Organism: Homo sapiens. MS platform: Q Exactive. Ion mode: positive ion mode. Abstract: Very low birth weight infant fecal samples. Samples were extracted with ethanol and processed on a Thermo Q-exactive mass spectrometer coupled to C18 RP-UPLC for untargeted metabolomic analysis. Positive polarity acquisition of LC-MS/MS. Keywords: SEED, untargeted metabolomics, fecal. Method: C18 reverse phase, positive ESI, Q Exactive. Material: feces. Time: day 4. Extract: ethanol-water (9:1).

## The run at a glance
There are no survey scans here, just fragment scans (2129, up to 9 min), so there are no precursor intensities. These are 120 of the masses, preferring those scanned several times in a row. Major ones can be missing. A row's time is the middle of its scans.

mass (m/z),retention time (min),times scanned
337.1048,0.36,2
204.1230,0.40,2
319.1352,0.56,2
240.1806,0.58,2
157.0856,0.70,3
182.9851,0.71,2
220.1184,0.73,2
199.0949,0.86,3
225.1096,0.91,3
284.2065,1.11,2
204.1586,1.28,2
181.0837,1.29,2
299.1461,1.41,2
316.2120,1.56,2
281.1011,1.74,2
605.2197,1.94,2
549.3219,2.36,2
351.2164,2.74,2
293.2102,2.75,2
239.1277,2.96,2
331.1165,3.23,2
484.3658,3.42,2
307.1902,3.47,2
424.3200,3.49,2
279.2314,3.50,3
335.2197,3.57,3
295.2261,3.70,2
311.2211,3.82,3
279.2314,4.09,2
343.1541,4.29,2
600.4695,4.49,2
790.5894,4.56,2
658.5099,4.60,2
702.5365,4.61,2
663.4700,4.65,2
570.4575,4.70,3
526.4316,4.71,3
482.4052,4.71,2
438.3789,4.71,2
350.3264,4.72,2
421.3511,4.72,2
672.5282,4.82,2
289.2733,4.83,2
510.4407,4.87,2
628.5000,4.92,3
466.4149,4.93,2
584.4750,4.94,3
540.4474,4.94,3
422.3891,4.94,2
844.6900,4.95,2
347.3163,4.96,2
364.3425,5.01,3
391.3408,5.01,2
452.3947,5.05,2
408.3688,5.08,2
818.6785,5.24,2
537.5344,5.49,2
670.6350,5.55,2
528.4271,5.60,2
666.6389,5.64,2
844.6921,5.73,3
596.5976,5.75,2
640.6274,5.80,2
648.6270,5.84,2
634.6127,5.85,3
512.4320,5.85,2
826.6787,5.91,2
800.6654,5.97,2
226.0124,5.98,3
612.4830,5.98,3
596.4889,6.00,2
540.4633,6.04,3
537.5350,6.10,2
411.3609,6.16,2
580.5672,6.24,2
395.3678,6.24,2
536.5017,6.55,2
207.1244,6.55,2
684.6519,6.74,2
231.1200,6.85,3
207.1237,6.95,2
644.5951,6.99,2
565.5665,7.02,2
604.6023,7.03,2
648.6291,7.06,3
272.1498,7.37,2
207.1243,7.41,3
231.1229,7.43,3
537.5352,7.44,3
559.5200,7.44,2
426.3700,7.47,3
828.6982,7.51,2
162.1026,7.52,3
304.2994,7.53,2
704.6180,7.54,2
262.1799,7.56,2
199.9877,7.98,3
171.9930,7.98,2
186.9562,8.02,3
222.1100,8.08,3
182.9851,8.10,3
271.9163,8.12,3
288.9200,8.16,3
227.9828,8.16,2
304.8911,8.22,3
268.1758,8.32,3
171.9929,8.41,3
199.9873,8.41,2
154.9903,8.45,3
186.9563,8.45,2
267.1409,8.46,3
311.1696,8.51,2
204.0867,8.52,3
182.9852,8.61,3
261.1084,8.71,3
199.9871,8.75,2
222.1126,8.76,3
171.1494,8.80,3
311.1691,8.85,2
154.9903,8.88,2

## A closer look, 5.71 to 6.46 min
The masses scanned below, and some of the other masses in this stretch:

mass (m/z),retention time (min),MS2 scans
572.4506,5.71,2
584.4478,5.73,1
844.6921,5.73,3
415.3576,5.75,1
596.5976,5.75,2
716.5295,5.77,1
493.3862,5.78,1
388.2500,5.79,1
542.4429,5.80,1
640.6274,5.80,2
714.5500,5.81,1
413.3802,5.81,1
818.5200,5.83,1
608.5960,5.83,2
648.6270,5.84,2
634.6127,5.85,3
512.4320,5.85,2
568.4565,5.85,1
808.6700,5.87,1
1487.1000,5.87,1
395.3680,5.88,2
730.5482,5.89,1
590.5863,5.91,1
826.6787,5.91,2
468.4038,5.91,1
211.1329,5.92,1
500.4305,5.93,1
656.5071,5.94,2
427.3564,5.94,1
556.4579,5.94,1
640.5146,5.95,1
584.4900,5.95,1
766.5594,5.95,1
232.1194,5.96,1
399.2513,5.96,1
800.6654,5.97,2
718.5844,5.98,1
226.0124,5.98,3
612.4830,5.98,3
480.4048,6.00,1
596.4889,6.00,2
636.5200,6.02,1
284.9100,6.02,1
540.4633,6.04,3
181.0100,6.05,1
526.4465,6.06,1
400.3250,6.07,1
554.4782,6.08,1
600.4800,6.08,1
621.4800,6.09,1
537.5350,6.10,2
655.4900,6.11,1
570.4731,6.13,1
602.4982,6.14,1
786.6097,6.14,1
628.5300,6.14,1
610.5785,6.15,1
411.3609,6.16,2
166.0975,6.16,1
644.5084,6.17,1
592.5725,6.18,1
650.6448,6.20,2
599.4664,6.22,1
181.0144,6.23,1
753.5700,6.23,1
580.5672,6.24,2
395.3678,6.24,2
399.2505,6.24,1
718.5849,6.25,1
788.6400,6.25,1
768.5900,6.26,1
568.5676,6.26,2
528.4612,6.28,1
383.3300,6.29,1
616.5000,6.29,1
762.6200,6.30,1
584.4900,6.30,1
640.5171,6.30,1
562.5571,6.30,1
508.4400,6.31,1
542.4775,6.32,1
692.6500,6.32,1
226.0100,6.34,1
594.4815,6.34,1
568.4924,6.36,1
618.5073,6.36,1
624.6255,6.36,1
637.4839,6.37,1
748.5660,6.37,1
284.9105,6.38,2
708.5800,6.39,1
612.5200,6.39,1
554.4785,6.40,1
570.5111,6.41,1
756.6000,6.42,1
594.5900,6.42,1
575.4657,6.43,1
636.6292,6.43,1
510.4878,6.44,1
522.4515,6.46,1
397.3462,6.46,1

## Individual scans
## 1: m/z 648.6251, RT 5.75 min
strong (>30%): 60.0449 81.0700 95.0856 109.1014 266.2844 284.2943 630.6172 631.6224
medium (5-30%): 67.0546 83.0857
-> Ion formula C42H82NO3+; adduct and structure open. Class: Sphingolipids.
Annotated peaks: 60.0449: C2H6NO+; 67.0546: C5H7+; 81.0700: C6H9+; 83.0857: C6H11+; 95.0856: C7H11+; 109.1014: C8H13+; 266.2844: C18H36N+; 284.2943: C18H38NO+; 630.6172: C42H80NO2+ loss of H2O

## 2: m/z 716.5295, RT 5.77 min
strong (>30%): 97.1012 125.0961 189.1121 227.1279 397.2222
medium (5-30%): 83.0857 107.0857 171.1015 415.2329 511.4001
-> Tentative composition C39H74NO10+.
Annotated peaks: 83.0857: C6H11+; 97.1012: C7H13+; 107.0857: C8H11+; 125.0961: C8H13O+; 171.1015: C9H15O3+; 189.1121: C9H17O4+; 227.1279: C12H19O4+; 415.2329: C21H35O8+; 511.4001: C30H55O6+

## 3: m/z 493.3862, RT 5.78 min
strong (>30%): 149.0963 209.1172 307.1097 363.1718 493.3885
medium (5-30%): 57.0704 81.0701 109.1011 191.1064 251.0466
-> Fragments with one fitting formula: 109.1011 C8H13+, 81.0701 C6H9+, 57.0704 C4H9+. No confident formula. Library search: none.

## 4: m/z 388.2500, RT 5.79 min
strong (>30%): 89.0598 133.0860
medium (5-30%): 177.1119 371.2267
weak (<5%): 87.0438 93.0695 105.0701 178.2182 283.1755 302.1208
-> Candidate ion formulas, none certain: C20H38NO4S+, score 0.51. If C20H38NO4S+: peaks explained: 371.2267 C20H35O4S+, 105.0701 C8H9+. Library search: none.

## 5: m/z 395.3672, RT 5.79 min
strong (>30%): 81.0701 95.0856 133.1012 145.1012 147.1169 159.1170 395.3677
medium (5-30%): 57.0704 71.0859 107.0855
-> C29H47+; most likely C29H50O2 as [M+H-2H2O]+. No structure assigned. Class: Steroids and steroid derivatives.
Annotated peaks: 57.0704: C4H9+; 71.0859: C5H11+; 81.0701: C6H9+; 95.0856: C7H11+; 107.0855: C8H11+; 133.1012: C10H13+; 145.1012: C11H13+; 147.1169: C11H15+; 159.1170: C12H15+; 395.3677: C29H47+ precursor

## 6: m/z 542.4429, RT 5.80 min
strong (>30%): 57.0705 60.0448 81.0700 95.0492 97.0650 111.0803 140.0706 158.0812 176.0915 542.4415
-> Tentative composition C31H60NO6+. This scan alone may not settle the call.
Annotated peaks: 57.0705: C4H9+; 81.0700: C6H9+; 95.0492: C6H7O+; 97.0650: C6H9O+; 111.0803: C7H11O+; 158.0812: C7H12NO3+; 176.0915: C7H14NO4+; 542.4415: C31H60NO6+ precursor

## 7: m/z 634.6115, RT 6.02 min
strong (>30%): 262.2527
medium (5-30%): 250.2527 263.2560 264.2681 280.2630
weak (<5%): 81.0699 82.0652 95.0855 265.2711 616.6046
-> C41H80NO3+; most likely C41H79NO3 as [M+H]+. No structure assigned. Class: Fatty Acyls.
Annotated peaks: 82.0652: C5H8N+; 250.2527: C17H32N+; 262.2527: C18H32N+; 264.2681: C18H34N+; 280.2630: C18H34NO+

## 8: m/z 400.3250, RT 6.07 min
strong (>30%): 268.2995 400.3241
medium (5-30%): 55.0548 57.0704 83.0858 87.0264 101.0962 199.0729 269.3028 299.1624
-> Candidate ion formulas, none certain: C23H46NO2S+, score 0.77. If right, neutral C23H45NO2S, [M+H]+. If C23H46NO2S+: assigned ions: 268.2995 C18H38N+, 101.0962 C6H13O+, 87.0264 C4H7S+, 83.0858 C6H11+, 57.0704 C4H9+, 55.0548 C4H7+. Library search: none.

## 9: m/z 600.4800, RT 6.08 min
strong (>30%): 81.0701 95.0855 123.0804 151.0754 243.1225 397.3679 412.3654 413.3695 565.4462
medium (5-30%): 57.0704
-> C34H66NO7+; most likely C34H62O7 as [M+NH4]+. No structure assigned. Class: Glycerolipids.
Annotated peaks: 57.0704: C4H9+; 81.0701: C6H9+; 95.0855: C7H11+; 123.0804: C8H11O+; 151.0754: C9H11O2+; 243.1225: C12H19O5+; 397.3679: C25H49O3+; 565.4462: C34H61O6+ loss of H2O + NH3

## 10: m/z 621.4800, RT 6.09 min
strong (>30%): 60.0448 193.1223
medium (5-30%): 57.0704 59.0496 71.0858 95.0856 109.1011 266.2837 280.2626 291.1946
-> Fragments with one fitting formula: 109.1011 C8H13+, 95.0856 C7H11+, 71.0858 C5H11+, 60.0448 C2H6NO+, 59.0496 C3H7O+, 57.0704 C4H9+. No confident formula. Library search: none.

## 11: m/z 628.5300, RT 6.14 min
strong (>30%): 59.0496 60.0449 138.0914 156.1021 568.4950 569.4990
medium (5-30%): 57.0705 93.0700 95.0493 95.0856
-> Fragments with one fitting formula: 95.0856 C7H11+, 93.0700 C7H9+, 60.0449 C2H6NO+, 59.0496 C3H7O+, 57.0705 C4H9+. No confident formula. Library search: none.

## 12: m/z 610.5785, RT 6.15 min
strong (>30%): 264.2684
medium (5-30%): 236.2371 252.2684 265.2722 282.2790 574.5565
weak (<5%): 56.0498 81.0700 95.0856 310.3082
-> C38H76NO4+; most likely C38H75NO4 as [M+H]+. No structure assigned. Class: Sphingolipids.
Annotated peaks: 81.0700: C6H9+; 95.0856: C7H11+; 236.2371: C16H30N+; 252.2684: C17H34N+; 264.2684: C18H34N+; 282.2790: C18H36NO+; 574.5565: C38H72NO2+ loss of 2 H2O

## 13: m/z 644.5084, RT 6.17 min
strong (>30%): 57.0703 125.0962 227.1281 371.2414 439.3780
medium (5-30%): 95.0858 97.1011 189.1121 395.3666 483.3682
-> C36H70NO8+; most likely C36H66O8 as [M+NH4]+. No structure assigned. Class: Glycerolipids.
Annotated peaks: 57.0703: C4H9+; 95.0858: C7H11+; 97.1011: C7H13+; 125.0962: C8H13O+; 189.1121: C9H17O4+; 227.1281: C12H19O4+; 371.2414: C20H35O6+; 439.3780: C27H51O4+; 483.3682: C28H51O6+

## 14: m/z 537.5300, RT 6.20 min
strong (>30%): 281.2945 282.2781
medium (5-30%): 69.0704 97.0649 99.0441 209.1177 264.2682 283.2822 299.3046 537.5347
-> Tentative composition C34H69N2O2+.
Chance of each structure for C34H68N2O2 [M+H]+: 0.33 N-[2-(hexadecanoylamino)ethyl]hexadecanamide, CCCCCCCCCCCCCCCC(=O)NCCNC(=O)CCCCCCCCCCCCCCC; 0.04 N-(2-aminoethyl)-N-hexadecanoylhexadecanamide, CCCCCCCCCCCCCCCC(=O)N(CCN)C(=O)CCCCCCCCCCCCCCC; 0.63 something else
Annotated peaks: 69.0704: C5H9+; 97.0649: C6H9O+; 99.0441: C5H7O2+; 264.2682: C18H34N+; 281.2945: C18H37N2+; 282.2781: C18H36NO+; 299.3046: C18H39N2O+; 537.5347: C34H69N2O2+ precursor

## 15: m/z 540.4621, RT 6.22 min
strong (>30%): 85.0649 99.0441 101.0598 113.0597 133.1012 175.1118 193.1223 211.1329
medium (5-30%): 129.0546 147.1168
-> Tentative composition C32H62NO5+.
Annotated peaks: 85.0649: C5H9O+; 99.0441: C5H7O2+; 101.0598: C5H9O2+; 113.0597: C6H9O2+; 129.0546: C6H9O3+; 133.1012: C10H13+; 147.1168: C11H15+; 175.1118: C12H15O+; 193.1223: C12H17O2+; 211.1329: C12H19O3+

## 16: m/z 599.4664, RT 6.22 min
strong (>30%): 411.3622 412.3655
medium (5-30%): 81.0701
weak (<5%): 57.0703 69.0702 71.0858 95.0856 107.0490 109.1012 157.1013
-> C38H63O5+; most likely C38H62O5 as [M+H]+. No structure assigned. Class: Steroids and steroid derivatives.
Chance of each structure for C38H62O5 [M+H]+: 0.13 CCC(CCC(C)C1CCC2C3C(=O)C=C4CC(OC(=O)CCCCCCCC(=O)O)CCC4(C)C3CCC12C)C(C)C (in silico); 0.06 CCCCCCCCCCCCC=CC12C(=O)OC3(C)OC4(C)OC(=O)C(=CC1CCCCCCCCCCCC)C4C32; 0.81 something else
Annotated peaks: 81.0701: C6H9+; 411.3622: C29H47O+

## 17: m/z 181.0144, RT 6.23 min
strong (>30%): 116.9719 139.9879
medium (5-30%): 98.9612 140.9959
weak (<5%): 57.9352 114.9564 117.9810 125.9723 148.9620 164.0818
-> Likely inorganic or metal-containing ion.

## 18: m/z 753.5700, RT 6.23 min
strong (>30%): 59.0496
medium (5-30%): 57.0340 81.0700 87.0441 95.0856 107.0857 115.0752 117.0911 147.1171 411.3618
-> Tentative composition C44H78N2NaO6+. This ion alone may not settle the call.
Annotated peaks: 57.0340: C3H5O+; 59.0496: C3H7O+; 81.0700: C6H9+; 87.0441: C4H7O2+; 95.0856: C7H11+; 107.0857: C8H11+; 115.0752: C6H11O2+; 117.0911: C6H13O2+; 147.1171: C11H15+

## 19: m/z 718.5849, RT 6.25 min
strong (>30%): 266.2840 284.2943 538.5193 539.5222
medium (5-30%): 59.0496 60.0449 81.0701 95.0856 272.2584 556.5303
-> Tentatively the lipid HexCer 34:0;O3 (C40H79NO9, [M+H]+).
Annotated peaks: 59.0496: C3H7O+; 60.0449: C2H6NO+; 81.0701: C6H9+; 95.0856: C7H11+; 266.2840: C18H36N+; 272.2584: C16H34NO2+; 284.2943: C18H38NO+; 538.5193: C34H68NO3+; 556.5303: C34H70NO4+

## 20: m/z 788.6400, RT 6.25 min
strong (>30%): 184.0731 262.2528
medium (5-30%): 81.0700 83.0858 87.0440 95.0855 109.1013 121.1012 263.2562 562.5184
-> Fragments with one fitting formula: 121.1012 C9H13+, 109.1013 C8H13+, 95.0855 C7H11+, 87.0440 C4H7O2+, 83.0858 C6H11+, 81.0700 C6H9+. No confident formula. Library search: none.

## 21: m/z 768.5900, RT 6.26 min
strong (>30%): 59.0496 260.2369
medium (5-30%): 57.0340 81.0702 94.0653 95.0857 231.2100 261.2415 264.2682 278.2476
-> Fragments with one fitting formula: 95.0857 C7H11+, 94.0653 C6H8N+, 81.0702 C6H9+, 59.0496 C3H7O+, 57.0340 C3H5O+. No confident formula. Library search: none.

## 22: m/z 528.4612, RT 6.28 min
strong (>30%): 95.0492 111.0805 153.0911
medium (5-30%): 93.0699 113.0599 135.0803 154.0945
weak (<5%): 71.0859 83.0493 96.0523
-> Tentative composition C31H62NO5+. This ion alone may not settle the call.
Annotated peaks: 93.0699: C7H9+; 95.0492: C6H7O+; 111.0805: C7H11O+; 113.0599: C6H9O2+; 135.0803: C9H11O+; 153.0911: C9H13O2+

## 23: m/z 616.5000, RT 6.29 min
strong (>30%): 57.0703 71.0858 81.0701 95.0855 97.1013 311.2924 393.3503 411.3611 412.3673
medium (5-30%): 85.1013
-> Fragments with one fitting formula: 97.1013 C7H13+, 95.0855 C7H11+, 85.1013 C6H13+, 81.0701 C6H9+, 71.0858 C5H11+, 57.0703 C4H9+. No confident formula. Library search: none.

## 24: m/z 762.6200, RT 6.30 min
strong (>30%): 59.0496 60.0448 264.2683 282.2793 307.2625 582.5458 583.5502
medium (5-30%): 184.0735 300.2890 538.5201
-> Fragments with one fitting formula: 60.0448 C2H6NO+, 59.0496 C3H7O+. No confident formula. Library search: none.

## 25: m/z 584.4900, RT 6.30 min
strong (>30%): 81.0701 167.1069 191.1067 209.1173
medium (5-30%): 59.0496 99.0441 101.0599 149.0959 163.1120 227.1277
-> Candidate ion formulas, none certain: C34H66NO6+, score 0.57. If right, neutral C34H62O6, [M+NH4]+. If C34H66NO6+: peaks explained: 227.1277 C12H19O4+, 209.1173 C12H17O3+, 191.1067 C12H15O2+, 167.1069 C10H15O2+, 163.1120 C11H15O+, 149.0959 C10H13O+, 101.0599 C5H9O2+, 99.0441 C5H7O2+, 81.0701 C6H9+, 59.0496 C3H7O+. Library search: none.

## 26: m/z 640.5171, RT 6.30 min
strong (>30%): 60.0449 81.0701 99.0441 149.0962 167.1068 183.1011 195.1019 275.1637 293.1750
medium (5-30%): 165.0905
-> Fragments with one fitting formula: 81.0701 C6H9+, 60.0449 C2H6NO+. Candidate ion formulas, none certain: C37H70NO7+, score 0.25. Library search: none.

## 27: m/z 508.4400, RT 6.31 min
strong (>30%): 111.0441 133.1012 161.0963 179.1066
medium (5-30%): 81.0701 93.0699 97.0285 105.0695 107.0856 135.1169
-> C31H58NO4+; most likely C31H54O4 as [M+NH4]+. No structure assigned.
Annotated peaks: 81.0701: C6H9+; 93.0699: C7H9+; 97.0285: C5H5O2+; 105.0695: C8H9+; 107.0856: C8H11+; 111.0441: C6H7O2+; 133.1012: C10H13+; 135.1169: C10H15+; 161.0963: C11H13O+; 179.1066: C11H15O2+

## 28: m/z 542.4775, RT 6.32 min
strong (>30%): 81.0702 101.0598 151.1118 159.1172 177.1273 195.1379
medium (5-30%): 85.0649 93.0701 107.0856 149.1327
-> Tentative composition C30H65NNaO5+. This ion alone may not settle the call.
Annotated peaks: 81.0702: C6H9+; 85.0649: C5H9O+; 93.0701: C7H9+; 101.0598: C5H9O2+; 107.0856: C8H11+; 149.1327: C11H17+; 151.1118: C10H15O+; 159.1172: C12H15+; 177.1273: C12H17O+; 195.1379: C12H19O2+

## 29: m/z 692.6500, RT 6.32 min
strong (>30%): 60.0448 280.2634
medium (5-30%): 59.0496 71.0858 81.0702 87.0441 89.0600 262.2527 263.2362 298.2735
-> Fragments with one fitting formula: 89.0600 C4H9O2+, 87.0441 C4H7O2+, 81.0702 C6H9+, 71.0858 C5H11+, 60.0448 C2H6NO+, 59.0496 C3H7O+. Candidate ion formulas, none certain: C44H86NO4+, score 0.45. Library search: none.

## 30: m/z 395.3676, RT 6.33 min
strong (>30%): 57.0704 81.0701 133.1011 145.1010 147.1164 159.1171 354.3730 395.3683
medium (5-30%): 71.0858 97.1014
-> C29H47+; most likely C29H50O2 as [M+H-2H2O]+. No structure assigned. Class: Steroids and steroid derivatives.
Annotated peaks: 57.0704: C4H9+; 71.0858: C5H11+; 81.0701: C6H9+; 97.1014: C7H13+; 133.1011: C10H13+; 145.1010: C11H13+; 147.1164: C11H15+; 159.1171: C12H15+; 395.3683: C29H47+ precursor

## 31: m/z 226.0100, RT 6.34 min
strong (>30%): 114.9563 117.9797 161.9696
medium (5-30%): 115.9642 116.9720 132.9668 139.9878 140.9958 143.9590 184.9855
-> Likely inorganic or metal-containing ion.

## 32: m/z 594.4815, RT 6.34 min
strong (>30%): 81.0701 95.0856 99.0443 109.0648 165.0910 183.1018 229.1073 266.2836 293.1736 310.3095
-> Fragments with one fitting formula: 95.0856 C7H11+, 81.0701 C6H9+. No confident formula. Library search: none.

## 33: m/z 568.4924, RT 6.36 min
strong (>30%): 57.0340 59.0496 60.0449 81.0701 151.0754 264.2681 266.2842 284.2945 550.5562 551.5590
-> Fragments with one fitting formula: 81.0701 C6H9+, 60.0449 C2H6NO+, 59.0496 C3H7O+, 57.0340 C3H5O+. No confident formula. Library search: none.

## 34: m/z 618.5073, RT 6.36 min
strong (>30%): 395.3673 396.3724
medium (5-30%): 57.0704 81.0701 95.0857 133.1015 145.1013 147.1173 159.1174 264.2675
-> C38H68NO5+; most likely C38H64O5 as [M+NH4]+. No structure assigned.
Annotated peaks: 57.0704: C4H9+; 81.0701: C6H9+; 95.0857: C7H11+; 133.1015: C10H13+; 145.1013: C11H13+; 147.1173: C11H15+; 159.1174: C12H15+; 264.2675: C18H34N+; 395.3673: C29H47+

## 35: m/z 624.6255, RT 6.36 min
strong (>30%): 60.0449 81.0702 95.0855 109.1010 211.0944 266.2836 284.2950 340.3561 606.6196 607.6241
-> Probably Cer 40:0;O2, C40H81NO3, as [M+H]+.
Annotated peaks: 60.0449: C2H6NO+; 81.0702: C6H9+; 95.0855: C7H11+; 109.1010: C8H13+; 266.2836: C18H36N+; 284.2950: C18H38NO+; 340.3561: C22H46NO+; 606.6196: C40H80NO2+ loss of H2O

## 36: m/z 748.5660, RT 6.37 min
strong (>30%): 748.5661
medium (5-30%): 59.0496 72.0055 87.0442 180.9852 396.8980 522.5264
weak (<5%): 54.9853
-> Tentatively the lipid HexCer 36:2;O2 (C42H79NO8, [M+Na]+). This ion alone may not settle the call.
Annotated peaks: 59.0496: C3H7O+; 87.0442: C4H7O2+; 522.5264: C34H68NO2+; 748.5661: C42H79NNaO8+ precursor

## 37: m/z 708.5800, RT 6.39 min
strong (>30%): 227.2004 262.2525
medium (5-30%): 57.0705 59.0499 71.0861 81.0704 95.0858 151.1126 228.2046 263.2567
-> C42H78NO7+; most likely C42H79NO8 as [M+H-H2O]+. No structure assigned. Class: Sphingolipids.
Annotated peaks: 57.0705: C4H9+; 59.0499: C3H7O+; 71.0861: C5H11+; 81.0704: C6H9+; 95.0858: C7H11+; 151.1126: C10H15O+; 227.2004: C14H27O2+; 262.2525: C18H32N+

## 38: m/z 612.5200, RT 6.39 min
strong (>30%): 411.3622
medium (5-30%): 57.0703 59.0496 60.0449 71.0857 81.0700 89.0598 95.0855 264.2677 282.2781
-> Fragments with one fitting formula: 95.0855 C7H11+, 89.0598 C4H9O2+, 81.0700 C6H9+, 71.0857 C5H11+, 60.0449 C2H6NO+, 59.0496 C3H7O+, 57.0703 C4H9+. No confident formula. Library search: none.

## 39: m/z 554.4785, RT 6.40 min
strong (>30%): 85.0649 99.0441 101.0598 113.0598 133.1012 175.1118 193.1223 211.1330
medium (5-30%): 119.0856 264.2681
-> Candidate ion formulas, none certain: C33H64NO5+, score 0.77. If right, neutral C33H60O5, [M+NH4]+. If C33H64NO5+: fragments: 264.2681 C18H34N+, 211.1330 C12H19O3+, 193.1223 C12H17O2+, 175.1118 C12H15O+, 133.1012 C10H13+, 119.0856 C9H11+, 113.0598 C6H9O2+, 101.0598 C5H9O2+, 99.0441 C5H7O2+, 85.0649 C5H9O+. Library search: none.

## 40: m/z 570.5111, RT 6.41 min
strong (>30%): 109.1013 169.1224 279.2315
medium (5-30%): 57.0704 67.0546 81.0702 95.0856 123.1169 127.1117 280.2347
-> Tentative composition C34H68NO5+.
Annotated peaks: 57.0704: C4H9+; 67.0546: C5H7+; 81.0702: C6H9+; 95.0856: C7H11+; 109.1013: C8H13+; 123.1169: C9H15+; 127.1117: C8H15O+; 169.1224: C10H17O2+; 279.2315: C18H31O2+

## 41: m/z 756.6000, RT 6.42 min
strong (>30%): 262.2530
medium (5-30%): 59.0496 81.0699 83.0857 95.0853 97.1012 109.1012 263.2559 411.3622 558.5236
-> C43H82NO9+; most likely C43H81NO9 as [M+H]+. No structure assigned. Class: Sphingolipids.
Annotated peaks: 59.0496: C3H7O+; 81.0699: C6H9+; 83.0857: C6H11+; 95.0853: C7H11+; 97.1012: C7H13+; 109.1012: C8H13+; 262.2530: C18H32N+; 411.3622: C29H47O+; 558.5236: C37H68NO2+

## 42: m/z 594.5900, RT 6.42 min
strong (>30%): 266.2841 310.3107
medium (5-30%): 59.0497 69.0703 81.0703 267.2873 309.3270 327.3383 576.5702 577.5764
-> Fragments with one fitting formula: 81.0703 C6H9+, 69.0703 C5H9+, 59.0497 C3H7O+. No confident formula. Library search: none.

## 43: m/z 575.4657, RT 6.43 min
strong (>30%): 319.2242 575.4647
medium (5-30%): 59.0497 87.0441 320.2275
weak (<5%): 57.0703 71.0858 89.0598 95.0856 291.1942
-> Tentative composition C34H64NaO5+. This ion alone may not settle the call.
Annotated peaks: 57.0703: C4H9+; 59.0497: C3H7O+; 71.0858: C5H11+; 87.0441: C4H7O2+; 95.0856: C7H11+; 319.2242: C18H32NaO3+; 575.4647: C34H64NaO5+ precursor

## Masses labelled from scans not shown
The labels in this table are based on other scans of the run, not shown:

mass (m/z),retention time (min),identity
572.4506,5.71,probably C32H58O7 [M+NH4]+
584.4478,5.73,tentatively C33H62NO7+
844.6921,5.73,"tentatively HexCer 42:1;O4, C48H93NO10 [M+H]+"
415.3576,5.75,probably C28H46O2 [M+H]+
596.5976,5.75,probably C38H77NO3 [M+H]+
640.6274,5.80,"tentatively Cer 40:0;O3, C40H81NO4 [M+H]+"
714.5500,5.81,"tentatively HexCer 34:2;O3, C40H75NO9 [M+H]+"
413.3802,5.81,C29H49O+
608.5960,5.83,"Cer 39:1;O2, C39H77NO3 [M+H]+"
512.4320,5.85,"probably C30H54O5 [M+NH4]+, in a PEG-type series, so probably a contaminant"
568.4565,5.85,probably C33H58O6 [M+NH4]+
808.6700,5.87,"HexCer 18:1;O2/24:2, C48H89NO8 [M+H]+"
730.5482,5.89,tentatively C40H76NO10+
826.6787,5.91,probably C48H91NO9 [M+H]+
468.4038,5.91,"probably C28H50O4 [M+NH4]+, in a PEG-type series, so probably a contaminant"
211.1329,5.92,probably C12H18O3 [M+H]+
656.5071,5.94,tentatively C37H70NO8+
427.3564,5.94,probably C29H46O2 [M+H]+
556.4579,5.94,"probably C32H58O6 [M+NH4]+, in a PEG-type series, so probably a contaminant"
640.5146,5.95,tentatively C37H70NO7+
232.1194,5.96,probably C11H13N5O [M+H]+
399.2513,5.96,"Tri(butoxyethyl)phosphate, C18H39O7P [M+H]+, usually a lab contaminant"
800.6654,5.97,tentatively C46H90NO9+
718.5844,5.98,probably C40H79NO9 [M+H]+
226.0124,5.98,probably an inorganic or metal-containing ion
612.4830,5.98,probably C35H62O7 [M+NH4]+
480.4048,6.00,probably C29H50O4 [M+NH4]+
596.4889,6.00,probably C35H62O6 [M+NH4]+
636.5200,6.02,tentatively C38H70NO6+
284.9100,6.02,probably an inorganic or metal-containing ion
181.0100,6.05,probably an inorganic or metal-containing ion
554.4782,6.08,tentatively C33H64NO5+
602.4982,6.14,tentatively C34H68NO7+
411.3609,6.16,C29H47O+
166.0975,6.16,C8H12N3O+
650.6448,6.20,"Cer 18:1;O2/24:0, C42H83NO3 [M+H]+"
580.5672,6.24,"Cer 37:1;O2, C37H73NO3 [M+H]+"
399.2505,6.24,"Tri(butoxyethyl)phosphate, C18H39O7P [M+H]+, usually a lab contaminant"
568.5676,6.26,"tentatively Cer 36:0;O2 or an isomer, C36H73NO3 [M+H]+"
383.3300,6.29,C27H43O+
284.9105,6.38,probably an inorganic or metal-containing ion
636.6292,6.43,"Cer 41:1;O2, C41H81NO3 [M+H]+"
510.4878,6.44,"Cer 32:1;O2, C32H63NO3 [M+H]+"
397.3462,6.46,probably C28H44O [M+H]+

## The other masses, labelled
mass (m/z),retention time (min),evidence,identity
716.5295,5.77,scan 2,tentatively C39H74NO10+
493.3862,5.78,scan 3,unknown
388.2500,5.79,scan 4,unknown
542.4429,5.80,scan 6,tentatively C31H60NO6+
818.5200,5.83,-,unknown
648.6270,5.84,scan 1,C42H82NO3+
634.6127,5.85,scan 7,probably C41H79NO3 [M+H]+
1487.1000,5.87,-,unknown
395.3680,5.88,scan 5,probably C29H50O2 [M+H-2H2O]+
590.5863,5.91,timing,probably [M+H-H2O]+ of the molecule that gives 608.5960 (Cer 39:1;O2)
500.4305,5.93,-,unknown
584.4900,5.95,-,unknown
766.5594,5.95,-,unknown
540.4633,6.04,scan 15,tentatively C32H62NO5+
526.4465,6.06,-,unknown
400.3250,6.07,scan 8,unknown
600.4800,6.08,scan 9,"probably C34H62O7 [M+NH4]+, in a PEG-type series, so probably a contaminant"
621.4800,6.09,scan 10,unknown
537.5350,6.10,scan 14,tentatively C34H69N2O2+
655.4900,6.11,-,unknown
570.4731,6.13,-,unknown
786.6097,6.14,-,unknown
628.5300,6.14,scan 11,unknown
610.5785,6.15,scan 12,probably C38H75NO4 [M+H]+
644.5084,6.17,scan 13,"probably C36H66O8 [M+NH4]+, in a PEG-type series, so probably a contaminant"
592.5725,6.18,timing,probably [M+H-H2O]+ of the molecule that gives 610.5785 (C38H75NO4)
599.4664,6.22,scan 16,probably C38H62O5 [M+H]+
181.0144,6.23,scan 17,probably an inorganic or metal-containing ion
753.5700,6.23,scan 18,tentatively C44H78N2NaO6+
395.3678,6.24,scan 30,probably C29H50O2 [M+H-2H2O]+
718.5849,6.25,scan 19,"tentatively HexCer 34:0;O3, C40H79NO9 [M+H]+"
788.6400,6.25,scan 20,unknown
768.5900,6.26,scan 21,unknown
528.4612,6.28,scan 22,tentatively C31H62NO5+
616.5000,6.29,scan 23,unknown
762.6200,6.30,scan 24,unknown
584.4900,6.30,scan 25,unknown
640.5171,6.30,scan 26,unknown
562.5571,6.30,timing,probably [M+H-H2O]+ of the molecule that gives 580.5672 (Cer 37:1;O2)
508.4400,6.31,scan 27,probably C31H54O4 [M+NH4]+
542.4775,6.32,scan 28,tentatively C30H65NNaO5+
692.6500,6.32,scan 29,unknown
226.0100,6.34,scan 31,probably an inorganic or metal-containing ion
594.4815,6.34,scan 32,unknown
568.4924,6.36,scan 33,unknown
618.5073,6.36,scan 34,probably C38H64O5 [M+NH4]+
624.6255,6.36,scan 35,"likely Cer 40:0;O2, C40H81NO3 [M+H]+"
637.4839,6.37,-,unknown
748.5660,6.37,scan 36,"tentatively HexCer 36:2;O2, C42H79NO8 [M+Na]+"
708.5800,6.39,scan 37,probably C42H79NO8 [M+H-H2O]+
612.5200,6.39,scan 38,unknown
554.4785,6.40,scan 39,unknown
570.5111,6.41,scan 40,tentatively C34H68NO5+
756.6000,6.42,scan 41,probably C43H81NO9 [M+H]+
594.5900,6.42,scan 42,unknown
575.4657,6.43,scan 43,tentatively C34H64NaO5+
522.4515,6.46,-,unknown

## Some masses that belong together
- At 5.83 min, 2 masses probably come from one molecule, Cer 39:1;O2 (C39H77NO3): 608.5960 [M+H]+ and 590.5863 [M+H-H2O]+.
- At 6.15 min, 2 masses probably come from one molecule, C38H75NO4: 610.5785 [M+H]+ and 592.5725 [M+H-H2O]+.
- At 6.24 min, 2 masses probably come from one molecule, Cer 37:1;O2 (C37H73NO3): 580.5672 [M+H]+ and 562.5571 [M+H-H2O]+.